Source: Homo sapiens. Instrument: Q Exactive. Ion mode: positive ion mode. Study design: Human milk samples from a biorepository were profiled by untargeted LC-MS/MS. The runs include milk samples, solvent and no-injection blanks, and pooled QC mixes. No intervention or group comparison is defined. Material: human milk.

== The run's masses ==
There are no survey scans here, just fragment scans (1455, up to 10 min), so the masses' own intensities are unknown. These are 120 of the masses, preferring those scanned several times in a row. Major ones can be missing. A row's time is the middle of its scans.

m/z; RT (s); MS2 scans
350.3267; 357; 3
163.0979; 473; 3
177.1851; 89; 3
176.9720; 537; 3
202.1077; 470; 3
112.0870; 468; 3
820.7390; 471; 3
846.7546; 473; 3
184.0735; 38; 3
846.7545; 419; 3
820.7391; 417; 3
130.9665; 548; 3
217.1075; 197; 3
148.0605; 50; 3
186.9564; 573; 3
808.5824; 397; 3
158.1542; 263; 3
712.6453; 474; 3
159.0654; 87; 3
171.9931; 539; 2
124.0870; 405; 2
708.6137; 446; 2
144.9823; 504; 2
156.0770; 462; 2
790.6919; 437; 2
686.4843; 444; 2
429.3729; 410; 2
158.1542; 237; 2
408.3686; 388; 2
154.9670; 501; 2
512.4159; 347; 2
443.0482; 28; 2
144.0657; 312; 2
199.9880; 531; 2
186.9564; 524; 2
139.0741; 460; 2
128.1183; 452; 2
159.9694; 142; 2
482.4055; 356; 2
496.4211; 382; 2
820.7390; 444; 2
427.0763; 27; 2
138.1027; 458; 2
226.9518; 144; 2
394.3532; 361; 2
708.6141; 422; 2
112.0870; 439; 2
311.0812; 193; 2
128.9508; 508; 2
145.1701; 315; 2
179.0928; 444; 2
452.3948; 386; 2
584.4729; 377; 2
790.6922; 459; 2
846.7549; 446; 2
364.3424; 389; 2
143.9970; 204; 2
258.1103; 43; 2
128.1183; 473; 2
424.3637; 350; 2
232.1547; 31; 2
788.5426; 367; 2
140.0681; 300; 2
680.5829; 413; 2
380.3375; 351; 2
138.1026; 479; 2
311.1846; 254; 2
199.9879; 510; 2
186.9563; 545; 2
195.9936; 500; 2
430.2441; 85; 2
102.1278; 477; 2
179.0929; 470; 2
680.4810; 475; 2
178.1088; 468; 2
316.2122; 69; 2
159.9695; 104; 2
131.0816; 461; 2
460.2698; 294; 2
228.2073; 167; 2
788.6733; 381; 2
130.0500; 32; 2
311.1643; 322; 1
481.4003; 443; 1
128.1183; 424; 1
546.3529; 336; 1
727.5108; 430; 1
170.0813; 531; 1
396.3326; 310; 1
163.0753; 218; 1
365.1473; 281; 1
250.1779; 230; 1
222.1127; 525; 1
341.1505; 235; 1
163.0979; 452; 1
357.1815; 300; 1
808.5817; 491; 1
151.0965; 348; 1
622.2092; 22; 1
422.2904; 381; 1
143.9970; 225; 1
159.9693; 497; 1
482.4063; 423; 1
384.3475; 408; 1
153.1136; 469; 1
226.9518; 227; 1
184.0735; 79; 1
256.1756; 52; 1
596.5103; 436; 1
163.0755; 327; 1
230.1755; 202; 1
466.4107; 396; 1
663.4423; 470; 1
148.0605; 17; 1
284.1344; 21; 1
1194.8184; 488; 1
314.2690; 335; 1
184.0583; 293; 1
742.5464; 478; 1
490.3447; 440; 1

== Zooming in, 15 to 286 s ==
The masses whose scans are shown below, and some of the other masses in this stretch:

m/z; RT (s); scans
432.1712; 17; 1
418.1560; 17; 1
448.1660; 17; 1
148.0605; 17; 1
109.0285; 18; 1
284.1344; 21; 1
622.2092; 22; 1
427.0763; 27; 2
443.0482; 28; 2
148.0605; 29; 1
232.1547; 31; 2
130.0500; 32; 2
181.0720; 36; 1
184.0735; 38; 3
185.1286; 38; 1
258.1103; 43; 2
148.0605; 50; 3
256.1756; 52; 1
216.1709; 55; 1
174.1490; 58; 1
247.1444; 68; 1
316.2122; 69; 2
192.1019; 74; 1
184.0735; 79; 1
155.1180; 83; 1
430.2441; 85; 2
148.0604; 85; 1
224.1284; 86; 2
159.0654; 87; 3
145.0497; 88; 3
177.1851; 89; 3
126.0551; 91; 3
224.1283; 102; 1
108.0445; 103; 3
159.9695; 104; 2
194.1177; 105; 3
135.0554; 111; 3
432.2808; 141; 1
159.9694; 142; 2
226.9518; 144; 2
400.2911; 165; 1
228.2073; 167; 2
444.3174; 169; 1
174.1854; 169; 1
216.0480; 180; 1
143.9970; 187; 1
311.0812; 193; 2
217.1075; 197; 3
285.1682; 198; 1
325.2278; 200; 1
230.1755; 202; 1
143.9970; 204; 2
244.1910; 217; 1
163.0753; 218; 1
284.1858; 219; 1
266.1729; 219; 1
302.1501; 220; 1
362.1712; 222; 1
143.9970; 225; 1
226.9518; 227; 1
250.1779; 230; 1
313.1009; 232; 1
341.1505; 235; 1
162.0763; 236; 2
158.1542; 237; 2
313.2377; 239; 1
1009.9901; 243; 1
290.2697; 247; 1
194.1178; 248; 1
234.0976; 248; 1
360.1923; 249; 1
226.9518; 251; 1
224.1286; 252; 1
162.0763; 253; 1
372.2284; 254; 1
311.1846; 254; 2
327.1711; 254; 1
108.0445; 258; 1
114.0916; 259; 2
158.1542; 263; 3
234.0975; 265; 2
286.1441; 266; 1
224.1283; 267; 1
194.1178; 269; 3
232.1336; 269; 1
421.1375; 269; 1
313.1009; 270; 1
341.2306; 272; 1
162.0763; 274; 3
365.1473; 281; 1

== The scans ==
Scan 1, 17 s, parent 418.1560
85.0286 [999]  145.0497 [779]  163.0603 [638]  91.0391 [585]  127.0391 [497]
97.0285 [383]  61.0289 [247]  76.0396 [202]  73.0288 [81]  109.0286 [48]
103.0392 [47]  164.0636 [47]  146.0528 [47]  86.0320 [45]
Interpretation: Composition C14H28NO13+; not identified further. Estimated probability 0.93.
Peak formulas, by exact mass:
- 61.0289: C2H5O2+
- 73.0288: C3H5O2+
- 85.0286: C4H5O2+
- 91.0391: C3H7O3+
- 97.0285: C5H5O2+
- 103.0392: C4H7O3+
- 109.0286: C6H5O2+
- 127.0391: C6H7O3+
- 145.0497: C6H9O4+
- 163.0603: C6H11O5+

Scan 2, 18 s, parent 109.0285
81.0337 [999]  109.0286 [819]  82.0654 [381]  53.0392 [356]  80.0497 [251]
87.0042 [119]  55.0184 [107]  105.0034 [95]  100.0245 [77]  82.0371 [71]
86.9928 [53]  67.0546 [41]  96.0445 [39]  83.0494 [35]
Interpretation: Composition C6H5O2+; not identified further. Estimated probability 0.91.
Peak formulas, by exact mass:
- 53.0392: C4H5+ loss of C2O2
- 55.0184: C3H3O+ loss of C3H2O
- 81.0337: C5H5O+ loss of CO
- 109.0286: C6H5O2+ (precursor)

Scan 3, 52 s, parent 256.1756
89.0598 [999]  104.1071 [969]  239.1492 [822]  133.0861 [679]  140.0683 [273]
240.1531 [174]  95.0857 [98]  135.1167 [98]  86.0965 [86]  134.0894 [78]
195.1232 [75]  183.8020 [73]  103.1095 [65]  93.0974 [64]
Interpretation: Composition C10H26NO6+; not identified further. Estimated probability 1.00.
Peak formulas, by exact mass:
- 89.0598: C4H9O2+
- 95.0857: C7H11+
- 133.0861: C6H13O3+
- 195.1232: C8H19O5+ loss of C2H7NO
- 239.1492: C10H23O6+ loss of NH3

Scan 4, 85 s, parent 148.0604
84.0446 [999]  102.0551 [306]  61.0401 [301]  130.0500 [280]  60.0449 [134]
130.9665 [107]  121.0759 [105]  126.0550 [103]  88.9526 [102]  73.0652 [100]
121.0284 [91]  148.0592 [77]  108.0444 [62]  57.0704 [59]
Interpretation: C5H9NO4, seen as [M+H]+; assigned to glutamic acid, NC(CCC(=O)O)C(=O)O. Estimated probability 0.92.
Structure candidates for C5H9NO4 [M+H]+, most likely first:
- glutamic acid, NC(CCC(=O)O)C(=O)O: 0.92
- not listed: 0.08
Peak formulas, by exact mass:
- 57.0704: C4H9+ loss of CHNO4
- 60.0449: C2H6NO+ loss of C3H4O3
- 73.0652: C4H9O+ loss of CHNO3
- 84.0446: C4H6NO+ loss of CH2O2 + H2O
- 102.0551: C4H8NO2+ loss of CH2O2
- 130.0500: C5H8NO3+ loss of H2O
- 148.0592: C5H10NO4+ (precursor)

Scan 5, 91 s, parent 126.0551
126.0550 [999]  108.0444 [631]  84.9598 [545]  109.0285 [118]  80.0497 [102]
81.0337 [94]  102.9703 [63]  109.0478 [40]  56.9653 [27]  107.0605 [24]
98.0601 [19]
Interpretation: Ion C6H8NO2+, likely [M+H]+ of C6H7NO2; structure open. Estimated probability 0.96.
Structure candidates for C6H7NO2 [M+H]+, most likely first:
- 4-aminobenzene-1,3-diol, Nc1ccc(O)cc1O: 0.11
- 4-Aminocatechol, Nc1ccc(O)c(O)c1: 0.11
- 3-aminobenzene-1,2-diol, Nc1cccc(O)c1O: 0.07
- 2-aminobenzene-1,3-diol, Nc1c(O)cccc1O: 0.05
- aminohydroquinone, Nc1cc(O)ccc1O: 0.04
- not listed: 0.62
Peak formulas, by exact mass:
- 80.0497: C5H6N+ loss of CH2O2
- 81.0337: C5H5O+ loss of CH3NO
- 108.0444: C6H6NO+ loss of H2O
- 109.0285: C6H5O2+ loss of NH3
- 126.0550: C6H8NO2+ (precursor)

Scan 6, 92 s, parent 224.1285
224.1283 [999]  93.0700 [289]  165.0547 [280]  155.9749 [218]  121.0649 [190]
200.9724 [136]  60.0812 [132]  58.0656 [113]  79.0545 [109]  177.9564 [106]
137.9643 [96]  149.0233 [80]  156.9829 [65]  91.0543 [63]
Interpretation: Composition C12H18NO3+; not identified further. Estimated probability 1.00.
Peak formulas, by exact mass:
- 58.0656: C3H8N+
- 60.0812: C3H10N+
- 79.0545: C6H7+
- 91.0543: C7H7+
- 93.0700: C7H9+
- 121.0649: C8H9O+
- 165.0547: C9H9O3+ loss of C3H9N
- 224.1283: C12H18NO3+ (precursor)

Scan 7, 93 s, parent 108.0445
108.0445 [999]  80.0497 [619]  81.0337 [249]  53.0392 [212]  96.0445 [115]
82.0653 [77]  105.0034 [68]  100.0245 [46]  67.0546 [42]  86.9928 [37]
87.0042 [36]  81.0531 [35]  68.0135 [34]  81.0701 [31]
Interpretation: Composition C6H6NO+; not identified further. Estimated probability 0.99.
Structure candidates, most likely first:
- 3-amino-4-hydroxycyclohexa-2,5-dien-1-one, NC1=CC(=O)C=CC1O as [M+H-H2O]+: 0.18
- Pyridine-3-carbaldehyde, O=Cc1cccnc1 as [M+H]+: 0.05
- not listed: 0.77
Peak formulas, by exact mass:
- 53.0392: C4H5+ loss of C2HNO
- 68.0135: C3H2NO+ loss of C3H4
- 80.0497: C5H6N+ loss of CO
- 81.0337: C5H5O+ loss of HCN
- 108.0445: C6H6NO+ (precursor)

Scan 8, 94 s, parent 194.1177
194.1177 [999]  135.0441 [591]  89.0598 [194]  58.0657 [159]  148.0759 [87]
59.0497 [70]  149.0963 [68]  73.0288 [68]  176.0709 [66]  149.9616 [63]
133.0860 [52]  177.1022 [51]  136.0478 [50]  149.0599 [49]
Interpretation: Composition C11H16NO2+; not identified further. Estimated probability 0.99.
Structure candidates, most likely first:
- (3-carboxyphenyl)methyl-trimethylazanium, C[N+](C)(C)Cc1cccc(C(=O)O)c1 as [M]+: 0.21
- (4-carboxyphenyl)methyl-trimethylazanium, C[N+](C)(C)Cc1ccc(C(=O)O)cc1 as [M]+: 0.15
- 1,3-Benzodioxolylbutanamine, CCC(N)Cc1ccc2c(c1)OCO2 as [M+H]+: 0.08
- C[N+](C)(C)Cc1ccc2c(c1)OCO2 as [M]+ (in silico): 0.03
- not listed: 0.53
Peak formulas, by exact mass:
- 58.0657: C3H8N+
- 59.0497: C3H7O+
- 73.0288: C3H5O2+
- 135.0441: C8H7O2+ loss of C3H9N
- 148.0759: C9H10NO+ loss of C2H6O
- 149.0599: C9H9O2+ loss of C2H7N
- 149.0963: C10H13O+ loss of CH3NO
- 194.1177: C11H16NO2+ (precursor)

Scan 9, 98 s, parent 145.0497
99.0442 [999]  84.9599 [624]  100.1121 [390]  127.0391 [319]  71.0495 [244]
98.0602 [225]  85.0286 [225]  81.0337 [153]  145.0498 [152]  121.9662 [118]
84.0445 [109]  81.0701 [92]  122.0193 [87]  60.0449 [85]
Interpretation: Composition C6H9O4+; not identified further. Estimated probability 1.00.
Peak formulas, by exact mass:
- 71.0495: C4H7O+ loss of C2H2O3
- 81.0337: C5H5O+ loss of CH2O2 + H2O
- 85.0286: C4H5O2+ loss of C2H4O2
- 99.0442: C5H7O2+ loss of CH2O2
- 127.0391: C6H7O3+ loss of H2O
- 145.0498: C6H9O4+ (precursor)

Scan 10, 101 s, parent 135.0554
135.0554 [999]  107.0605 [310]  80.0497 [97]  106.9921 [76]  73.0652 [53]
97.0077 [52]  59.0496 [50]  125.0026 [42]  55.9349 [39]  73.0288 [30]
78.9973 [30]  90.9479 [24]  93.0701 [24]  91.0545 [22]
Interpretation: Composition C7H7N2O+; not identified further. Estimated probability 1.00.
Peak formulas, by exact mass:
- 80.0497: C5H6N+ loss of C2HNO
- 107.0605: C6H7N2+ loss of CO
- 135.0554: C7H7N2O+ (precursor)

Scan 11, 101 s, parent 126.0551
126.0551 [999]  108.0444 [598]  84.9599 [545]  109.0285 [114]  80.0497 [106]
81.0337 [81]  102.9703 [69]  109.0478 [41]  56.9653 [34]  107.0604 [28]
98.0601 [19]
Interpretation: Ion C6H8NO2+, likely [M+H]+ of C6H7NO2; structure open. Estimated probability 0.96.
Structure candidates for C6H7NO2 [M+H]+, most likely first:
- 4-aminobenzene-1,3-diol, Nc1ccc(O)cc1O: 0.11
- 4-Aminocatechol, Nc1ccc(O)c(O)c1: 0.11
- 3-aminobenzene-1,2-diol, Nc1cccc(O)c1O: 0.07
- 2-aminobenzene-1,3-diol, Nc1c(O)cccc1O: 0.05
- aminohydroquinone, Nc1cc(O)ccc1O: 0.04
- not listed: 0.62
Peak formulas, by exact mass:
- 80.0497: C5H6N+ loss of CH2O2
- 81.0337: C5H5O+ loss of CH3NO
- 108.0444: C6H6NO+ loss of H2O
- 109.0285: C6H5O2+ loss of NH3
- 126.0551: C6H8NO2+ (precursor)

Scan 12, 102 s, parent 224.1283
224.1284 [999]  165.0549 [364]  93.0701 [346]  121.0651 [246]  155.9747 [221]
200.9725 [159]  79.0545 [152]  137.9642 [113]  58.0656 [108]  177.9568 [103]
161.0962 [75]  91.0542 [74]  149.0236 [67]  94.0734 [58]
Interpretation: Composition C12H18NO3+; not identified further. Estimated probability 1.00.
Peak formulas, by exact mass:
- 58.0656: C3H8N+
- 79.0545: C6H7+
- 91.0542: C7H7+
- 93.0701: C7H9+
- 121.0651: C8H9O+
- 161.0962: C11H13O+ loss of CH5NO2
- 165.0549: C9H9O3+ loss of C3H9N
- 224.1284: C12H18NO3+ (precursor)

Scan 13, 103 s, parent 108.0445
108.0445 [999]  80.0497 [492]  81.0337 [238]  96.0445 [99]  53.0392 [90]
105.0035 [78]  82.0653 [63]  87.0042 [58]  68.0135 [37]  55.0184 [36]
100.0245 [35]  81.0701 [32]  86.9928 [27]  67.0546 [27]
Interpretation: Composition C6H6NO+; not identified further. Estimated probability 0.99.
Structure candidates, most likely first:
- 3-amino-4-hydroxycyclohexa-2,5-dien-1-one, NC1=CC(=O)C=CC1O as [M+H-H2O]+: 0.18
- Pyridine-3-carbaldehyde, O=Cc1cccnc1 as [M+H]+: 0.05
- not listed: 0.77
Peak formulas, by exact mass:
- 53.0392: C4H5+ loss of C2HNO
- 55.0184: C3H3O+ loss of C3H3N
- 68.0135: C3H2NO+ loss of C3H4
- 80.0497: C5H6N+ loss of CO
- 81.0337: C5H5O+ loss of HCN
- 108.0445: C6H6NO+ (precursor)

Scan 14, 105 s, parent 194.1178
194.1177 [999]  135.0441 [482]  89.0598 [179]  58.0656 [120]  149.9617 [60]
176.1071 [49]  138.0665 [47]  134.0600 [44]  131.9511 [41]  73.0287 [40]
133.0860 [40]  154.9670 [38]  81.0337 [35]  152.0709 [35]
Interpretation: Composition C11H16NO2+; not identified further. Estimated probability 1.00.
Structure candidates, most likely first:
- isoproterenol, CC(C)NCC(O)c1ccc(O)c(O)c1 as [M+H-H2O]+: 0.27
- 4-[2-(propan-2-ylamino)ethyl]cyclohexa-3,5-diene-1,2-dione, CC(C)NCCC1=CC(=O)C(=O)C=C1 as [M+H]+: 0.04
- 1,3-Benzodioxolylbutanamine, CCC(N)Cc1ccc2c(c1)OCO2 as [M+H]+: 0.04
- not listed: 0.65
Peak formulas, by exact mass:
- 58.0656: C3H8N+
- 73.0287: C3H5O2+
- 81.0337: C5H5O+
- 134.0600: C8H8NO+ loss of C3H8O
- 135.0441: C8H7O2+ loss of C3H9N
- 152.0709: C8H10NO2+ loss of C3H6
- 176.1071: C11H14NO+ loss of H2O
- 194.1177: C11H16NO2+ (precursor)

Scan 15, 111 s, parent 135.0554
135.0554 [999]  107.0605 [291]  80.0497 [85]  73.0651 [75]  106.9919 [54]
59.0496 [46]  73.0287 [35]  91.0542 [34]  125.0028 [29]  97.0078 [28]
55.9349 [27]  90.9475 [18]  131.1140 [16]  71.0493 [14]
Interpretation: Composition C7H7N2O+; not identified further. Estimated probability 1.00.
Peak formulas, by exact mass:
- 80.0497: C5H6N+ loss of C2HNO
- 107.0605: C6H7N2+ loss of CO
- 135.0554: C7H7N2O+ (precursor)

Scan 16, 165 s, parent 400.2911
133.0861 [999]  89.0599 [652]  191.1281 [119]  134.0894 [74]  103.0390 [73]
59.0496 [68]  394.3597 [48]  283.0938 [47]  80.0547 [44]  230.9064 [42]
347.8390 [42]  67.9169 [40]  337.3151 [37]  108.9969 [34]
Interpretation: Ion C18H42NO8+, likely [M+NH4]+ of C18H38O8; structure open. Estimated probability 0.95.
Structure candidates for C18H38O8 [M+NH4]+, most likely first:
- CC(O)COC(C)COC(C)COC(C)COCCOCCOCCO (in silico): 0.07
- CC(CO)OCC(C)OCC(C)OCC(C)OCCOCCOCCO (in silico): 0.06
- not listed: 0.87
Peak formulas, by exact mass:
- 59.0496: C3H7O+
- 89.0599: C4H9O2+
- 103.0390: C4H7O3+
- 133.0861: C6H13O3+
- 191.1281: C9H19O4+

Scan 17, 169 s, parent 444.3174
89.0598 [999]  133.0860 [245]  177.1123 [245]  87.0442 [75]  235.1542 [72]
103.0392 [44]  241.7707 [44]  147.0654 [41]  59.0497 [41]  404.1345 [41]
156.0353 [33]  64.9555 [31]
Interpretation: Ion C20H46NO9+, likely [M+NH4]+ of C20H42O9; structure open. Estimated probability 0.98. Likely class: Organooxygen compounds.
Structure candidates for C20H42O9 [M+NH4]+, most likely first:
- CC(O)COC(C)COC(C)COC(C)COCCOCCOCCOCCO (in silico): 0.12
- CC(CO)OCC(C)OCC(C)OCC(C)OCCOCCOCCOCCO (in silico): 0.09
- not listed: 0.79
Peak formulas, by exact mass:
- 59.0497: C3H7O+
- 87.0442: C4H7O2+
- 89.0598: C4H9O2+
- 103.0392: C4H7O3+
- 133.0860: C6H13O3+
- 147.0654: C6H11O4+
- 177.1123: C8H17O4+
- 235.1542: C11H23O5+

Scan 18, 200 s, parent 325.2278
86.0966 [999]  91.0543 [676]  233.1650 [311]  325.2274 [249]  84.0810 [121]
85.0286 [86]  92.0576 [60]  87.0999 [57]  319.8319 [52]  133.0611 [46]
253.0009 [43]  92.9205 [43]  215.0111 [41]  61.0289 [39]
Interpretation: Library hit: Denatonium; C21H29N2O; [M]+; CC[N+](CC)(CC(=O)Nc1c(C)cccc1C)Cc1ccccc1.
Peak formulas, by exact mass:
- 84.0810: C5H10N+
- 86.0966: C5H12N+
- 91.0543: C7H7+ benzyl/tropylium
- 233.1650: C14H21N2O+ loss of C7H8
- 325.2274: C21H29N2O+ (precursor)

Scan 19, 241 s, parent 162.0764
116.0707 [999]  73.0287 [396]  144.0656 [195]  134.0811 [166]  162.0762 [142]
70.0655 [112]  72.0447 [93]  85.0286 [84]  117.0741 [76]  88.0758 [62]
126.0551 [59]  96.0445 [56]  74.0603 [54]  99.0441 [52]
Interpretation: Composition C6H12NO4+; not identified further. Estimated probability 1.00.
Peak formulas, by exact mass:
- 70.0655: C4H8N+ loss of C2H4O4
- 72.0447: C3H6NO+ loss of C3H6O3
- 73.0287: C3H5O2+ loss of C3H7NO2
- 74.0603: C3H8NO+ loss of C3H4O3
- 85.0286: C4H5O2+ loss of C2H7NO2
- 88.0758: C4H10NO+ loss of C2H2O3
- 96.0445: C5H6NO+
- 99.0441: C5H7O2+ loss of CH5NO2
- 116.0707: C5H10NO2+ loss of CH2O2
- 126.0551: C6H8NO2+ loss of 2 H2O
- 134.0811: C5H12NO3+ loss of CO
- 144.0656: C6H10NO3+ loss of H2O
- 162.0762: C6H12NO4+ (precursor)

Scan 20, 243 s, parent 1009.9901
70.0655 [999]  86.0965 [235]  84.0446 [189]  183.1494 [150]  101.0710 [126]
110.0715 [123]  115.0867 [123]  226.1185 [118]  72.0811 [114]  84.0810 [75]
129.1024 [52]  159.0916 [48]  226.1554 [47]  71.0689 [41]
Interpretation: Small ions: 129.1024 C6H13N2O+, 115.0867 C5H11N2O+, 110.0715 C5H8N3+, 101.0710 C4H9N2O+, 86.0965 C5H12N+, 84.0810 C5H10N+, 84.0446 C4H6NO+, 72.0811 C4H10N+, 70.0655 C4H8N+. Commonly read as 86.0965 (leucine or isoleucine immonium), 84.0446 (glutamate or glutamine fragment), 70.0655 (proline immonium), though other structures fit. No formula scored well. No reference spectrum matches.

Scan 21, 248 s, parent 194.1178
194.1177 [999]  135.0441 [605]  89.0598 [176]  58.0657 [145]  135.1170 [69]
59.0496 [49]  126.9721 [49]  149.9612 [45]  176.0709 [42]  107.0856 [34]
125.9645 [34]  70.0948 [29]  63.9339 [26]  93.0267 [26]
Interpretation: Composition C11H16NO2+; not identified further. Estimated probability 0.99.
Structure candidates, most likely first:
- (3-carboxyphenyl)methyl-trimethylazanium, C[N+](C)(C)Cc1cccc(C(=O)O)c1 as [M]+: 0.22
- (4-carboxyphenyl)methyl-trimethylazanium, C[N+](C)(C)Cc1ccc(C(=O)O)cc1 as [M]+: 0.17
- 1,3-Benzodioxolylbutanamine, CCC(N)Cc1ccc2c(c1)OCO2 as [M+H]+: 0.11
- C[N+](C)(C)CC(=O)c1ccc(O)cc1 as [M]+ (in silico): 0.03
- not listed: 0.47
Peak formulas, by exact mass:
- 58.0657: C3H8N+
- 59.0496: C3H7O+
- 107.0856: C8H11+ loss of C3H5NO2
- 135.0441: C8H7O2+ loss of C3H9N
- 135.1170: C10H15+ loss of CHNO2
- 194.1177: C11H16NO2+ (precursor)

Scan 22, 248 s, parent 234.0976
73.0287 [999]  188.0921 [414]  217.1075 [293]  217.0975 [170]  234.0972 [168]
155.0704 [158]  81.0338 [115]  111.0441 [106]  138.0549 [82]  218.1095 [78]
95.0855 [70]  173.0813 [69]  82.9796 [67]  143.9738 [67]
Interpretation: Composition C9H16NO6+; not identified further. Estimated probability 0.97.
Structure candidates for C9H15NO6 [M+H]+, most likely first:
- 2-[bis(2-formyloxyethyl)amino]ethyl formate, O=COCCN(CCOC=O)CCOC=O: 0.17
- 2-[(1-carboxy-2-methylpropyl)amino]butanedioic acid, CC(C)C(NC(CC(=O)O)C(=O)O)C(=O)O: 0.04
- 2-[[(1S)-1-carboxyethyl]amino]hexanedioic acid, CC(NC(CCCC(=O)O)C(=O)O)C(=O)O: 0.03
- not listed: 0.76
Peak formulas, by exact mass:
- 73.0287: C3H5O2+
- 81.0338: C5H5O+
- 95.0855: C7H11+
- 111.0441: C6H7O2+
- 138.0549: C7H8NO2+
- 155.0704: C8H11O3+ loss of CH5NO3
- 173.0813: C8H13O4+ loss of CH3NO2
- 188.0921: C8H14NO4+ loss of CH2O2
- 234.0972: C9H16NO6+ (precursor)

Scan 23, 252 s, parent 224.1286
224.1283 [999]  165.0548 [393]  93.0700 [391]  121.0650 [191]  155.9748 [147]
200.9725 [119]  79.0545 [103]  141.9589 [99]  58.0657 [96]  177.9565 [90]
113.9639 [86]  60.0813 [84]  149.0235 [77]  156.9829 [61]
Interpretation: Composition C12H18NO3+; not identified further. Estimated probability 1.00.
Peak formulas, by exact mass:
- 58.0657: C3H8N+
- 60.0813: C3H10N+
- 79.0545: C6H7+
- 93.0700: C7H9+
- 121.0650: C8H9O+
- 165.0548: C9H9O3+ loss of C3H9N
- 224.1283: C12H18NO3+ (precursor)

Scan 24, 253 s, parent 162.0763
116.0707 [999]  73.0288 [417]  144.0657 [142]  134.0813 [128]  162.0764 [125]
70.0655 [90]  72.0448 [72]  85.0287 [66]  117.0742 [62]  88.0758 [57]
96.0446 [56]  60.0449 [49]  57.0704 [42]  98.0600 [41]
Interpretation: Composition C6H12NO4+; not identified further. Estimated probability 1.00.
Peak formulas, by exact mass:
- 57.0704: C4H9+
- 60.0449: C2H6NO+
- 70.0655: C4H8N+ loss of C2H4O4
- 72.0448: C3H6NO+ loss of C3H6O3
- 73.0288: C3H5O2+ loss of C3H7NO2
- 85.0287: C4H5O2+ loss of C2H7NO2
- 88.0758: C4H10NO+ loss of C2H2O3
- 96.0446: C5H6NO+
- 98.0600: C5H8NO+ loss of CH2O2 + H2O
- 116.0707: C5H10NO2+ loss of CH2O2
- 134.0813: C5H12NO3+ loss of CO
- 144.0657: C6H10NO3+ loss of H2O
- 162.0764: C6H12NO4+ (precursor)

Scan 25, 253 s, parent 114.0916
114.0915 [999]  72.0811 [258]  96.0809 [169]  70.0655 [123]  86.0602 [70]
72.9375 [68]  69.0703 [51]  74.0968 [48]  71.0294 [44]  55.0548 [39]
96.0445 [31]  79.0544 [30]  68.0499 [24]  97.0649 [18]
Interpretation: Composition C6H12NO+; not identified further. Estimated probability 1.00.
Peak formulas, by exact mass:
- 55.0548: C4H7+ loss of C2H5NO
- 68.0499: C4H6N+ loss of C2H6O
- 69.0703: C5H9+ loss of CH3NO
- 70.0655: C4H8N+ loss of C2H4O
- 72.0811: C4H10N+ loss of C2H2O
- 79.0544: C6H7+ loss of H2O + NH3
- 86.0602: C4H8NO+ loss of C2H4
- 96.0809: C6H10N+ loss of H2O
- 97.0649: C6H9O+ loss of NH3
- 114.0915: C6H12NO+ (precursor)

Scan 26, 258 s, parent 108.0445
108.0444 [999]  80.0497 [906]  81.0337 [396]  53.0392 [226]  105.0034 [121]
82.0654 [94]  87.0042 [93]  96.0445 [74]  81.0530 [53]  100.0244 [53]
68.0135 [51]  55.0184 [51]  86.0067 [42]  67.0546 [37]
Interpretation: Composition C6H6NO+; not identified further. Estimated probability 0.99.
Structure candidates, most likely first:
- 3-amino-4-hydroxycyclohexa-2,5-dien-1-one, NC1=CC(=O)C=CC1O as [M+H-H2O]+: 0.18
- Pyridine-3-carbaldehyde, O=Cc1cccnc1 as [M+H]+: 0.05
- not listed: 0.77
Peak formulas, by exact mass:
- 53.0392: C4H5+ loss of C2HNO
- 55.0184: C3H3O+ loss of C3H3N
- 68.0135: C3H2NO+ loss of C3H4
- 80.0497: C5H6N+ loss of CO
- 81.0337: C5H5O+ loss of HCN
- 108.0444: C6H6NO+ (precursor)

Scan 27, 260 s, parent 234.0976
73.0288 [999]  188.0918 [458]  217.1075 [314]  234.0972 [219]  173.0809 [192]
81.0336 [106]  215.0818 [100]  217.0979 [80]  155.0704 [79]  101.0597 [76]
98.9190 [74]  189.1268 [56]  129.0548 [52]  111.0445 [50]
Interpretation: Composition C9H16NO6+; not identified further. Estimated probability 0.97.
Structure candidates for C9H15NO6 [M+H]+, most likely first:
- 2-[bis(2-formyloxyethyl)amino]ethyl formate, O=COCCN(CCOC=O)CCOC=O: 0.17
- 2-[(1-carboxy-2-methylpropyl)amino]butanedioic acid, CC(C)C(NC(CC(=O)O)C(=O)O)C(=O)O: 0.04
- 2-[[(1S)-1-carboxyethyl]amino]hexanedioic acid, CC(NC(CCCC(=O)O)C(=O)O)C(=O)O: 0.03
- not listed: 0.76
Peak formulas, by exact mass:
- 73.0288: C3H5O2+
- 81.0336: C5H5O+
- 101.0597: C5H9O2+
- 111.0445: C6H7O2+
- 129.0548: C6H9O3+
- 155.0704: C8H11O3+ loss of CH5NO3
- 173.0809: C8H13O4+ loss of CH3NO2
- 188.0918: C8H14NO4+ loss of CH2O2
- 234.0972: C9H16NO6+ (precursor)

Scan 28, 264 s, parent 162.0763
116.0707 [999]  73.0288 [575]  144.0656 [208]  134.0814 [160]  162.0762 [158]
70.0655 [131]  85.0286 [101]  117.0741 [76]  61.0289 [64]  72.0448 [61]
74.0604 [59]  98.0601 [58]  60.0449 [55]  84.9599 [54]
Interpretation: Composition C6H12NO4+; not identified further. Estimated probability 1.00.
Peak formulas, by exact mass:
- 60.0449: C2H6NO+
- 61.0289: C2H5O2+
- 70.0655: C4H8N+ loss of C2H4O4
- 72.0448: C3H6NO+ loss of C3H6O3
- 73.0288: C3H5O2+ loss of C3H7NO2
- 74.0604: C3H8NO+ loss of C3H4O3
- 85.0286: C4H5O2+ loss of C2H7NO2
- 98.0601: C5H8NO+ loss of CH2O2 + H2O
- 116.0707: C5H10NO2+ loss of CH2O2
- 134.0814: C5H12NO3+ loss of CO
- 144.0656: C6H10NO3+ loss of H2O
- 162.0762: C6H12NO4+ (precursor)

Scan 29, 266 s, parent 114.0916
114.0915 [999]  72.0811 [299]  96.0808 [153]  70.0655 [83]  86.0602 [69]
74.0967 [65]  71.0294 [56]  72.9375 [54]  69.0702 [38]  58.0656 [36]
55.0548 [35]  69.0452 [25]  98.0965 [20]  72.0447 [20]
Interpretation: Composition C6H12NO+; not identified further. Estimated probability 1.00.
Peak formulas, by exact mass:
- 55.0548: C4H7+ loss of C2H5NO
- 58.0656: C3H8N+ loss of C3H4O
- 69.0702: C5H9+ loss of CH3NO
- 70.0655: C4H8N+ loss of C2H4O
- 72.0447: C3H6NO+ loss of C3H6
- 72.0811: C4H10N+ loss of C2H2O
- 86.0602: C4H8NO+ loss of C2H4
- 96.0808: C6H10N+ loss of H2O
- 114.0915: C6H12NO+ (precursor)

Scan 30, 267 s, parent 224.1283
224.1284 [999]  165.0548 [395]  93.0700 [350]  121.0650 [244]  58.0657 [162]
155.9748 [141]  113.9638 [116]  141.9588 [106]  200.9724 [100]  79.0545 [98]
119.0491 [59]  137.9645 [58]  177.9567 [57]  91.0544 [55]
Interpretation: Composition C12H18NO3+; not identified further. Estimated probability 1.00.
Peak formulas, by exact mass:
- 58.0657: C3H8N+
- 79.0545: C6H7+
- 91.0544: C7H7+
- 93.0700: C7H9+
- 119.0491: C8H7O+
- 121.0650: C8H9O+
- 165.0548: C9H9O3+ loss of C3H9N
- 224.1284: C12H18NO3+ (precursor)

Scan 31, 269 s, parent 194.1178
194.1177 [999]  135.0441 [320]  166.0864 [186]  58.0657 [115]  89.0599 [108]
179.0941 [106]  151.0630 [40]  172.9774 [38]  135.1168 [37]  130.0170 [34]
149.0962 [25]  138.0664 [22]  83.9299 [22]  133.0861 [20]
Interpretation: Composition C11H16NO2+; not identified further. Estimated probability 0.99.
Structure candidates, most likely first:
- C[N+](C)(C)CC(=O)c1ccc(O)cc1 as [M]+ (in silico): 0.05
- (4-carboxyphenyl)methyl-trimethylazanium, C[N+](C)(C)Cc1ccc(C(=O)O)cc1 as [M]+: 0.04
- Ethyl 4-(dimethylamino)benzoate, CCOC(=O)c1ccc(N(C)C)cc1 as [M+H]+: 0.04
- not listed: 0.87
Peak formulas, by exact mass:
- 58.0657: C3H8N+
- 135.0441: C8H7O2+ loss of C3H9N
- 135.1168: C10H15+ loss of CHNO2
- 149.0962: C10H13O+ loss of CH3NO
- 151.0630: C8H9NO2+•
- 166.0864: C9H12NO2+ loss of C2H4
- 179.0941: C10H13NO2+•
- 194.1177: C11H16NO2+ (precursor)

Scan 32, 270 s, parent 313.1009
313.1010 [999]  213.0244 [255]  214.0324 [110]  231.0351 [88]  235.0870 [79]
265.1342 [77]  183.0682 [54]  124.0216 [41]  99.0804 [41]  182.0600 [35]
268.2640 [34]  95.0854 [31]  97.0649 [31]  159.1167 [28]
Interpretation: C17H17N2O2S+ fits the precursor's mass; [M+H]+ of C17H16N2O2S. Structure not assigned.
Peak formulas, by exact mass:
- 95.0854: C7H11+
- 97.0649: C6H9O+
- 99.0804: C6H11O+
- 124.0216: C6H6NS+
- 182.0600: C12H8NO+
- 183.0682: C12H9NO+•
- 213.0244: C12H7NOS+•
- 214.0324: C12H8NOS+ loss of C5H9NO
- 231.0351: C12H9NO2S+•
- 235.0870: C15H11N2O+ loss of C2H6OS
- 265.1342: C17H17N2O+ loss of OS
- 313.1010: C17H17N2O2S+ (precursor)

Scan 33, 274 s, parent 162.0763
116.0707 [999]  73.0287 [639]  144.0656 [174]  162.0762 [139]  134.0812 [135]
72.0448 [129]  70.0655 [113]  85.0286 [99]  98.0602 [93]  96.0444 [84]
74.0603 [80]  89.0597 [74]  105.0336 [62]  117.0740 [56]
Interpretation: Composition C6H12NO4+; not identified further. Estimated probability 1.00.
Peak formulas, by exact mass:
- 70.0655: C4H8N+ loss of C2H4O4
- 72.0448: C3H6NO+ loss of C3H6O3
- 73.0287: C3H5O2+ loss of C3H7NO2
- 74.0603: C3H8NO+ loss of C3H4O3
- 85.0286: C4H5O2+ loss of C2H7NO2
- 89.0597: C4H9O2+ loss of C2H3NO2
- 96.0444: C5H6NO+
- 98.0602: C5H8NO+ loss of CH2O2 + H2O
- 116.0707: C5H10NO2+ loss of CH2O2
- 134.0812: C5H12NO3+ loss of CO
- 144.0656: C6H10NO3+ loss of H2O
- 162.0762: C6H12NO4+ (precursor)

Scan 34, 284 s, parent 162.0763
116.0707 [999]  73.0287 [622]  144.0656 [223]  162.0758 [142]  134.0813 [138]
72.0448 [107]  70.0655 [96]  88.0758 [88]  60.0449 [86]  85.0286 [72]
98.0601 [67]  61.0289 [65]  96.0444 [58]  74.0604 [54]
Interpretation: Composition C6H12NO4+; not identified further. Estimated probability 1.00.
Peak formulas, by exact mass:
- 60.0449: C2H6NO+
- 61.0289: C2H5O2+
- 70.0655: C4H8N+ loss of C2H4O4
- 72.0448: C3H6NO+ loss of C3H6O3
- 73.0287: C3H5O2+ loss of C3H7NO2
- 74.0604: C3H8NO+ loss of C3H4O3
- 85.0286: C4H5O2+ loss of C2H7NO2
- 88.0758: C4H10NO+ loss of C2H2O3
- 96.0444: C5H6NO+
- 98.0601: C5H8NO+ loss of CH2O2 + H2O
- 116.0707: C5H10NO2+ loss of CH2O2
- 134.0813: C5H12NO3+ loss of CO
- 144.0656: C6H10NO3+ loss of H2O
- 162.0758: C6H12NO4+ (precursor)

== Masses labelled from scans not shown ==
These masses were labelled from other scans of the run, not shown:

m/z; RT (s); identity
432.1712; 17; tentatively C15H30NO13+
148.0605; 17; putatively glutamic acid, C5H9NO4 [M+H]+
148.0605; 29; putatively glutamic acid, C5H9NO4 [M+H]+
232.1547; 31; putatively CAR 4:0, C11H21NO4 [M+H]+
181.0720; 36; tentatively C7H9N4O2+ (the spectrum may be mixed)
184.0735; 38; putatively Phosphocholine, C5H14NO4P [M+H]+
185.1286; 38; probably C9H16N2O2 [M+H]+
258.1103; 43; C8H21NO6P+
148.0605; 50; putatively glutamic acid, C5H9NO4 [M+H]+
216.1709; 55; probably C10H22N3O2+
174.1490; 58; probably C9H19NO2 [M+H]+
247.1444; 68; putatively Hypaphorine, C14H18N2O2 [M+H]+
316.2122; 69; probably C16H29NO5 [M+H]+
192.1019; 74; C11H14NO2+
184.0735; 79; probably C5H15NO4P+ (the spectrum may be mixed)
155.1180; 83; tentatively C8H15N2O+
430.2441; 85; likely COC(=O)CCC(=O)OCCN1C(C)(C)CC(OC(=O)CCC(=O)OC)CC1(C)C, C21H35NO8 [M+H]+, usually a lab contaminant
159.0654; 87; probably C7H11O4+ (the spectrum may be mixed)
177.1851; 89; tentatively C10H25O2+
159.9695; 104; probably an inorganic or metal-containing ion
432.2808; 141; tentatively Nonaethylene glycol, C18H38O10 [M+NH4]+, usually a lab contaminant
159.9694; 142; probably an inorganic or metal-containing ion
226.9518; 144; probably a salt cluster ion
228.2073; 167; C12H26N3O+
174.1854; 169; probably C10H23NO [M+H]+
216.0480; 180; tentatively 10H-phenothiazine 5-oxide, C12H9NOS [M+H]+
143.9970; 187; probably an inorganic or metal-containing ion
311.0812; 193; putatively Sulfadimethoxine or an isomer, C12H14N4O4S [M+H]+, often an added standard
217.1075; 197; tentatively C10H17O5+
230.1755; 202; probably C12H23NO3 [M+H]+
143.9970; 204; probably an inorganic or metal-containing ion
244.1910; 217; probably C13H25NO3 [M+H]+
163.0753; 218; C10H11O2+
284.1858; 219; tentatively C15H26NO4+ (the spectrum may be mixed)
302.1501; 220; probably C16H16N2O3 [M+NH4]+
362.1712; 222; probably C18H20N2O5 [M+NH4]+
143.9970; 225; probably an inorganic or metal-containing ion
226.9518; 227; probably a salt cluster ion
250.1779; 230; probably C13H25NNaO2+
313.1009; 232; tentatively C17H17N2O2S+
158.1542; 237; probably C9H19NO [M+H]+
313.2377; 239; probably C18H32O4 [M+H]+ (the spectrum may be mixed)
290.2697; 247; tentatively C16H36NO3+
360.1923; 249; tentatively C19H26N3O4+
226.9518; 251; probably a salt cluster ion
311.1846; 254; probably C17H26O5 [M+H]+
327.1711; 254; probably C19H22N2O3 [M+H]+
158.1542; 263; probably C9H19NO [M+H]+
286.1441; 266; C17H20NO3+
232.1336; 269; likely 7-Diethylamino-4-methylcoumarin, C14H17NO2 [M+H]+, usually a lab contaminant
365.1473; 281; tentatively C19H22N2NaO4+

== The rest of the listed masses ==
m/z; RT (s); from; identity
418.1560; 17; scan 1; C14H28NO13+
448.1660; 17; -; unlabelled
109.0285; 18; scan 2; C6H5O2+
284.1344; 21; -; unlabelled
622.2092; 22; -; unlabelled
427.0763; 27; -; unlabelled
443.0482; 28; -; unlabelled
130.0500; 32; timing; probably [M+H-H2O]+ of the molecule that gives 148.0605 (putatively glutamic acid)
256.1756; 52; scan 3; C10H26NO6+
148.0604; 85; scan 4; glutamic acid, C5H9NO4 [M+H]+
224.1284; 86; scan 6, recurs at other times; C12H18NO3+ (perhaps background, or a peak's tail)
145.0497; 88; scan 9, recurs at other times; C6H9O4+ (perhaps background, or a peak's tail)
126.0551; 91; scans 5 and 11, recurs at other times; probably C6H7NO2 [M+H]+ (perhaps background, or a peak's tail)
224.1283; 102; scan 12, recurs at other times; C12H18NO3+ (perhaps background, or a peak's tail)
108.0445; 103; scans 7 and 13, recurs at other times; C6H6NO+ (perhaps background, or a peak's tail)
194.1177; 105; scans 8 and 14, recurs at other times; C11H16NO2+ (perhaps background, or a peak's tail)
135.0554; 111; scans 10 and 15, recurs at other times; C7H7N2O+ (perhaps background, or a peak's tail)
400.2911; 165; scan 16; probably C18H38O8 [M+NH4]+
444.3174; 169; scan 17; probably C20H42O9 [M+NH4]+
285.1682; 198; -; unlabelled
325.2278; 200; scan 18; putatively Denatonium, C21H29N2O [M]+, usually a lab contaminant
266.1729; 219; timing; probably [M+Na]+ of the molecule that gives 244.1910 (C13H25NO3)
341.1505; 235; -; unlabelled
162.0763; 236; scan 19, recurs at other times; C6H12NO4+ (perhaps background, or a peak's tail)
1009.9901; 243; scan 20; unlabelled
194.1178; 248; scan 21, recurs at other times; C11H16NO2+ (perhaps background, or a peak's tail)
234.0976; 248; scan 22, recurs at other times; C9H16NO6+ (perhaps background, or a peak's tail)
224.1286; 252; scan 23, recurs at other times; C12H18NO3+ (perhaps background, or a peak's tail)
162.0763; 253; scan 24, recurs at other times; C6H12NO4+ (perhaps background, or a peak's tail)
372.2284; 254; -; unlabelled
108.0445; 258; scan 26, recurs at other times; C6H6NO+ (perhaps background, or a peak's tail)
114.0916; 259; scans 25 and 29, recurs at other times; C6H12NO+ (perhaps background, or a peak's tail)
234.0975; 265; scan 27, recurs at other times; C9H16NO6+ (perhaps background, or a peak's tail)
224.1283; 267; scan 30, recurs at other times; C12H18NO3+ (perhaps background, or a peak's tail)
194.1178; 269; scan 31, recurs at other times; C11H16NO2+ (perhaps background, or a peak's tail)
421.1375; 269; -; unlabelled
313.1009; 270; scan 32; probably C17H16N2O2S [M+H]+
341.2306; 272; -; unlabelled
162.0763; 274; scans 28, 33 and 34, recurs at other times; C6H12NO4+ (perhaps background, or a peak's tail)

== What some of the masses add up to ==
- At 29 s, 2 masses probably come from one molecule, putatively glutamic acid (C5H9NO4): 148.0605 [M+H]+ and 130.0500 [M+H-H2O]+.
- At 217 s, 2 masses probably come from one molecule, C13H25NO3: 244.1910 [M+H]+ and 266.1729 [M+Na]+.